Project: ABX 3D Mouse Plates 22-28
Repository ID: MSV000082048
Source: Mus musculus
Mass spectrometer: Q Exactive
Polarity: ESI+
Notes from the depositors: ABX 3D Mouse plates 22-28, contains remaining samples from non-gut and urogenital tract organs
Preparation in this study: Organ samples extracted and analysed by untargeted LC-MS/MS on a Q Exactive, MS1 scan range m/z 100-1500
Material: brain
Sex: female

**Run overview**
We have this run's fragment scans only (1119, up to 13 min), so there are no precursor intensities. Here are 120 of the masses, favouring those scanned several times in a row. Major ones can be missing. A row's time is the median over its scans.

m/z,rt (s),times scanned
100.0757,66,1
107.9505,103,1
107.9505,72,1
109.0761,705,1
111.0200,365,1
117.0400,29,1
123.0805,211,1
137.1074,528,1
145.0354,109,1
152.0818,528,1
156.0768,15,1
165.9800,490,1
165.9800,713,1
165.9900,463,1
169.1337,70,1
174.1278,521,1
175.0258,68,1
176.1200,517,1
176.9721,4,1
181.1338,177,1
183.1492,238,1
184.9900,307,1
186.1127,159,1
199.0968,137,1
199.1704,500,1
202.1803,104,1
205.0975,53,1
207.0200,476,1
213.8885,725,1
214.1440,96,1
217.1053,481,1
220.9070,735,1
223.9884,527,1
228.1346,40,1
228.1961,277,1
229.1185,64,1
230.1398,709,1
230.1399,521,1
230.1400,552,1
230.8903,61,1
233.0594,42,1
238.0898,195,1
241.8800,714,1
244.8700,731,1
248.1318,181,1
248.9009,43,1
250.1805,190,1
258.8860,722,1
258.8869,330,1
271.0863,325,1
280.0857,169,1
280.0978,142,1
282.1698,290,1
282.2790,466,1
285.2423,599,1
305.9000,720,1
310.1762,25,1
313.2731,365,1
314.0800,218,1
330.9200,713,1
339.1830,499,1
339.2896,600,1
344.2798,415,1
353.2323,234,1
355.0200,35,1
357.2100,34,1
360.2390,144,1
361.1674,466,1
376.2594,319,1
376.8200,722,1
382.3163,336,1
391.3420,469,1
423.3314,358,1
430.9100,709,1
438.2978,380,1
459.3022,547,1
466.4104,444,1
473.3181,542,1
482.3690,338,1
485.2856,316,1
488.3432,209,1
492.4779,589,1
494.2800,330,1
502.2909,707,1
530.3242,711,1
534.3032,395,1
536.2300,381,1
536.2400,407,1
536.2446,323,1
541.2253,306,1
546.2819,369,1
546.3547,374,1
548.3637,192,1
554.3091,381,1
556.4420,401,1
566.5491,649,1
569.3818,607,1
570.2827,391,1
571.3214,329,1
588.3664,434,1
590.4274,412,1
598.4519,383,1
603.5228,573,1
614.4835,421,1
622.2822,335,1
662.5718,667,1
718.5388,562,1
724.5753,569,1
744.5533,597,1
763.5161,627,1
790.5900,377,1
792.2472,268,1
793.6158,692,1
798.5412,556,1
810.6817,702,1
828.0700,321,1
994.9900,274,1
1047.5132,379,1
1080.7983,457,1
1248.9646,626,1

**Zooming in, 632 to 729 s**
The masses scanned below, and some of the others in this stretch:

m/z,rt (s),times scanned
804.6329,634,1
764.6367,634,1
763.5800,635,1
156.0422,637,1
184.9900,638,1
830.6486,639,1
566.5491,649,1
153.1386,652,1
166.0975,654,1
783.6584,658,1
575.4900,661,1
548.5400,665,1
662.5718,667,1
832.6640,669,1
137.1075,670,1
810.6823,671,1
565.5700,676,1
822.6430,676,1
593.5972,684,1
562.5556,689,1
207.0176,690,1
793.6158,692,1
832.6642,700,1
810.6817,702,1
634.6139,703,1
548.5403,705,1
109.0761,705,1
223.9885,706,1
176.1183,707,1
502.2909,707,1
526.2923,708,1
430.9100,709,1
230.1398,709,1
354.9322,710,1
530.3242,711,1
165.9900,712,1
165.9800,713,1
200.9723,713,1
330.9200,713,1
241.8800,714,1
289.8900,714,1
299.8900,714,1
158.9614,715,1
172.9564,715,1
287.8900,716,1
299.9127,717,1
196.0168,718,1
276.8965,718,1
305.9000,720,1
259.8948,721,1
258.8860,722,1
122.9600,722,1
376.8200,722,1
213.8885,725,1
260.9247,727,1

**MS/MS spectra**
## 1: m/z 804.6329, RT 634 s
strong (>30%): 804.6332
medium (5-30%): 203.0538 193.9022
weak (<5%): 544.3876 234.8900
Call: Likely the lipid HexCer 40:2;O2 (C46H87NO8, [M+Na]+).
Peak formulas, by exact mass: 804.6332 C46H87NNaO8+ (precursor); 203.0538 C6H12NaO6+

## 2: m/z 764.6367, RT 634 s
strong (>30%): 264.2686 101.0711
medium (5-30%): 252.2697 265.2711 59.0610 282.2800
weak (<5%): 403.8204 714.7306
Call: Low-mass fragments fit 101.0711 C4H9N2O+, 59.0610 C2H7N2+. No confident formula. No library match.

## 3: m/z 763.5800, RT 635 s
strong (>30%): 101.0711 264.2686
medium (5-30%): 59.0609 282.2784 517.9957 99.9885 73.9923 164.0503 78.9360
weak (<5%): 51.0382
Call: Low-mass fragments fit 101.0711 C4H9N2O+, 59.0609 C2H7N2+. No confident formula. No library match.

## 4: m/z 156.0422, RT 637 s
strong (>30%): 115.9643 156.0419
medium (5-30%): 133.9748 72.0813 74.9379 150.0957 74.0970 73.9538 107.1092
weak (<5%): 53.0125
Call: Reads as inorganic or metal-containing ion. A better scan would help confirm this.

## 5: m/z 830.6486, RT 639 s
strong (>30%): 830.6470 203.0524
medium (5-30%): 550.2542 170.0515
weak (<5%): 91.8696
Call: Likely formula C48H89NO8 ([M+Na]+, ion C48H89NNaO8+). Class: Sphingolipids.
Peak formulas, by exact mass: 830.6470 C48H89NNaO8+ (precursor); 203.0524 C6H12NaO6+

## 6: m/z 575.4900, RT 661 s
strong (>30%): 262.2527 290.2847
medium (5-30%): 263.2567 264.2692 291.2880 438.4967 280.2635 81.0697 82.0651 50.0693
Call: Best ion formula, uncertain: C34H68KN2O2+. This ion alone may not settle the call.
Peak formulas, by exact mass: 290.2847 C20H36N+; 280.2635 C18H34NO+; 264.2692 C18H34N+; 262.2527 C18H32N+; 82.0651 C5H8N+; 81.0697 C6H9+

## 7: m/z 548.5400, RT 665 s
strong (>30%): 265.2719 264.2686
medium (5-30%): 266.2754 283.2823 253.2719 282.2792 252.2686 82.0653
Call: Cer 18:1;O2/18:0, C36H71NO3, [M+H-H2O]+; ceramide by its class-specific fragments.
Peak formulas, by exact mass: 282.2792 C18H36NO+; 264.2686 C18H34N+; 252.2686 C17H34N+; 82.0653 C5H8N+

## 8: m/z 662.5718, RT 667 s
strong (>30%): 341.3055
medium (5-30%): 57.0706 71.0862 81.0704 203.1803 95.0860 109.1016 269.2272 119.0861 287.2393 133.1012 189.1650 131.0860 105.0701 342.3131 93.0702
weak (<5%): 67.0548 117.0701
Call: Best ion formula, uncertain: C41H76NO5+.
Peak formulas, by exact mass: 341.3055 C21H41O3+; 269.2272 C20H29+; 203.1803 C15H23+; 189.1650 C14H21+; 133.1012 C10H13+; 131.0860 C10H11+; 119.0861 C9H11+; 117.0701 C9H9+; 109.1016 C8H13+; 105.0701 C8H9+; 95.0860 C7H11+; 93.0702 C7H9+; 81.0704 C6H9+; 71.0862 C5H11+; 67.0548 C5H7+; 57.0706 C4H9+

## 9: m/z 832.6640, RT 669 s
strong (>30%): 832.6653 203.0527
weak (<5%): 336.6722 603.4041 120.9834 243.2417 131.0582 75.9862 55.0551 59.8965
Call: A weak lead: HexCer 42:2;O2, C48H91NO8, [M+Na]+.
Peak formulas, by exact mass: 832.6653 C48H91NNaO8+ (precursor); 203.0527 C6H12NaO6+; 55.0551 C4H7+

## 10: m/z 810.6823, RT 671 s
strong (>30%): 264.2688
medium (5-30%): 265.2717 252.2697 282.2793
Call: Comes out with scan 9, and the two masses fit one molecule, C48H91NO8, as [M+Na]+ there and [M+H]+ here. hexosylceramide; HexCer 18:1;O2/24:1; C48H91NO8; [M+H]+. Double-bond positions are not determined.
Peak formulas, by exact mass: 282.2793 C18H36NO+; 264.2688 C18H34N+; 252.2697 C17H34N+

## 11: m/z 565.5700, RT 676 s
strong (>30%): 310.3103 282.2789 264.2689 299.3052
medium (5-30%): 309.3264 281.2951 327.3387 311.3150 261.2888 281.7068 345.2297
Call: [M+H]+ of C36H72N2O2; probably N-[2-(hexadecanoylamino)ethyl]octadecanamide, CCCCCCCCCCCCCCCCCC(=O)NCCNC(=O)CCCCCCCCCCCCCCC or a near isomer. Class: Fatty Acyls.
Peak formulas, by exact mass: 310.3103 C20H40NO+; 309.3264 C20H41N2+; 299.3052 C18H39N2O+; 282.2789 C18H36NO+; 281.2951 C18H37N2+; 264.2689 C18H34N+

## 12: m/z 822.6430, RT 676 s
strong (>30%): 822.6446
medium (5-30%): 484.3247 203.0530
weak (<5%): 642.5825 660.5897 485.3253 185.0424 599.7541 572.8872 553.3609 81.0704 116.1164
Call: Likely formula C46H89NO9 ([M+Na]+, ion C46H89NNaO9+).
Peak formulas, by exact mass: 822.6446 C46H89NNaO9+ (precursor); 660.5897 C40H79NNaO4+; 642.5825 C40H77NNaO3+; 484.3247 C24H47NNaO7+; 203.0530 C6H12NaO6+; 185.0424 C6H10NaO5+; 81.0704 C6H9+

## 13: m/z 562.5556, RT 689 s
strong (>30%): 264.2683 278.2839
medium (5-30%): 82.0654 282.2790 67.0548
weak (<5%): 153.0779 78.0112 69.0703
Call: Lipid: Cer 37:1;O2 (C37H73NO3, [M+H-H2O]+).
Peak formulas, by exact mass: 282.2790 C18H36NO+; 278.2839 C19H36N+; 264.2683 C18H34N+; 82.0654 C5H8N+; 69.0703 C5H9+; 67.0548 C5H7+

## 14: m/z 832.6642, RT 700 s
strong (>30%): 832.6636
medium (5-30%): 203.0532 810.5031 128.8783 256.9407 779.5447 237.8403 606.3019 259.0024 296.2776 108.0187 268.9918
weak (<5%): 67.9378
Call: Best ion formula, uncertain: C48H91NNaO8+. A better scan would help confirm this.

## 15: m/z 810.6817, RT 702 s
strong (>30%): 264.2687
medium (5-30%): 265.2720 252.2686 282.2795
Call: hexosylceramide; HexCer 18:1;O2/24:1; C48H91NO8; [M+H]+.
Peak formulas, by exact mass: 282.2795 C18H36NO+; 264.2687 C18H34N+; 252.2686 C17H34N+

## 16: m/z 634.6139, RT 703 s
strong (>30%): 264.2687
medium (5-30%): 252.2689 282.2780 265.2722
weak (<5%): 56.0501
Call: [M+H]+ of Cer 18:1;O2/23:1, C41H79NO3 (rule-based lipid annotation).
Peak formulas, by exact mass: 264.2687 C18H34N+; 252.2689 C17H34N+; 56.0501 C3H6N+

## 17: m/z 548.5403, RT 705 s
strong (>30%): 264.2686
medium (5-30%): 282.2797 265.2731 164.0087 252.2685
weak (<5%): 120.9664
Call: ceramide; Cer 18:1;O2/18:0; C36H71NO3; [M+H-H2O]+.
Peak formulas, by exact mass: 282.2797 C18H36NO+; 264.2686 C18H34N+; 252.2685 C17H34N+

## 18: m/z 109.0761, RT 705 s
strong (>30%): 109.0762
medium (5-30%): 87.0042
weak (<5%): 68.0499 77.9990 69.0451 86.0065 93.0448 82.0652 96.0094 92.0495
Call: The ion is C6H9N2+.

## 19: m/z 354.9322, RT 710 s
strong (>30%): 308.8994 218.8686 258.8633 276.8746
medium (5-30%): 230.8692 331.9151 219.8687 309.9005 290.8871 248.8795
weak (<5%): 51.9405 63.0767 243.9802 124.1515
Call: Reads as inorganic or metal-containing ion.

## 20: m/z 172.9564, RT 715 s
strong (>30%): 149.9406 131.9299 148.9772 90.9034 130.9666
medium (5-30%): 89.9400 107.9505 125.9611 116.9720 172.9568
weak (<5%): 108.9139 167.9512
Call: Reads as inorganic or metal-containing ion.

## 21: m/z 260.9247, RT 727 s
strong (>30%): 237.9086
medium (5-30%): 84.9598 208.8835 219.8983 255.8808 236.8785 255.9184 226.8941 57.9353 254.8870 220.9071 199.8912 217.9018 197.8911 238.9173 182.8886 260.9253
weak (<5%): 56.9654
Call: Reads as inorganic or metal-containing ion.

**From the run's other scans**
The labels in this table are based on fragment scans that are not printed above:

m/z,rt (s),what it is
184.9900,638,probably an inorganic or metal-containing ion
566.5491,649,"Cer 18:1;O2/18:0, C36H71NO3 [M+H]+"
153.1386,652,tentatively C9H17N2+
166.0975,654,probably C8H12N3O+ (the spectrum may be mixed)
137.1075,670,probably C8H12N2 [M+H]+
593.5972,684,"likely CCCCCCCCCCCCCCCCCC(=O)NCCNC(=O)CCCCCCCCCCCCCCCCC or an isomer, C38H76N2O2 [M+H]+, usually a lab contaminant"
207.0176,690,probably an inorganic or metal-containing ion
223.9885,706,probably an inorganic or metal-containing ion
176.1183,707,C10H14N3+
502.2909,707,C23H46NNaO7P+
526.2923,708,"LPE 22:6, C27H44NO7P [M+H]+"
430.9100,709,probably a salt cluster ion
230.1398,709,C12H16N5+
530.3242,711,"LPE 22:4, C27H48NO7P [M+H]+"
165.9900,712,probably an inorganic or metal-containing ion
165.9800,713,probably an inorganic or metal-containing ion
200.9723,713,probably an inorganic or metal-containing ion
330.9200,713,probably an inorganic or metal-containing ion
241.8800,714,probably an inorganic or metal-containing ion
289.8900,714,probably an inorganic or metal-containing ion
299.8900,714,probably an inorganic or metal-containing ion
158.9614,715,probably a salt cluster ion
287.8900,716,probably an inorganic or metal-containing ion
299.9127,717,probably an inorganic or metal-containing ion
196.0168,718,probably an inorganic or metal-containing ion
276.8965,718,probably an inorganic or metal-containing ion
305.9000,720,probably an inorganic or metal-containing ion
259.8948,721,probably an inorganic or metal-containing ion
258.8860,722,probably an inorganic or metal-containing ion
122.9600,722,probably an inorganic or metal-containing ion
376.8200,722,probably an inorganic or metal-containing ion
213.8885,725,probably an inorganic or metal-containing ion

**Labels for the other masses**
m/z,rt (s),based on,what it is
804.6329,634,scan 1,"likely HexCer 40:2;O2, C46H87NO8 [M+Na]+"
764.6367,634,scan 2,unlabelled
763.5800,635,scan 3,unlabelled
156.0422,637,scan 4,probably an inorganic or metal-containing ion
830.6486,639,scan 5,probably C48H89NO8 [M+Na]+
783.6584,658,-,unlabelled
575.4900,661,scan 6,tentatively C34H68KN2O2+
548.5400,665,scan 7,"Cer 18:1;O2/18:0, C36H71NO3 [M+H-H2O]+"
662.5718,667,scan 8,tentatively C41H76NO5+
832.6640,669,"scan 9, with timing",probably [M+Na]+ of the molecule that gives 810.6823 (HexCer 18:1;O2/24:1)
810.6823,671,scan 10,"HexCer 18:1;O2/24:1, C48H91NO8 [M+H]+"
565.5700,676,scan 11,"likely N-[2-(hexadecanoylamino)ethyl]octadecanamide or an isomer, C36H72N2O2 [M+H]+, usually a lab contaminant"
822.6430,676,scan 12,probably C46H89NO9 [M+Na]+
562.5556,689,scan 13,"Cer 37:1;O2, C37H73NO3 [M+H-H2O]+"
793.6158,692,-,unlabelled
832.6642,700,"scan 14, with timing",probably [M+Na]+ of the molecule that gives 810.6817 (HexCer 18:1;O2/24:1)
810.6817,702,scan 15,"HexCer 18:1;O2/24:1, C48H91NO8 [M+H]+"
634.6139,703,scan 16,"Cer 18:1;O2/23:1, C41H79NO3 [M+H]+"
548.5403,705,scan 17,"Cer 18:1;O2/18:0, C36H71NO3 [M+H-H2O]+"
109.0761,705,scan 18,probably C6H9N2+
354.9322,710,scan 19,probably an inorganic or metal-containing ion
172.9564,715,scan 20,probably an inorganic or metal-containing ion
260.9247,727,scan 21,probably an inorganic or metal-containing ion

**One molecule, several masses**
- At 671 s, 2 masses probably come from one molecule, HexCer 18:1;O2/24:1 (C48H91NO8): 810.6823 [M+H]+ and 832.6640 [M+Na]+.
- At 702 s, 2 masses probably come from one molecule, HexCer 18:1;O2/24:1 (C48H91NO8): 810.6817 [M+H]+ and 832.6642 [M+Na]+.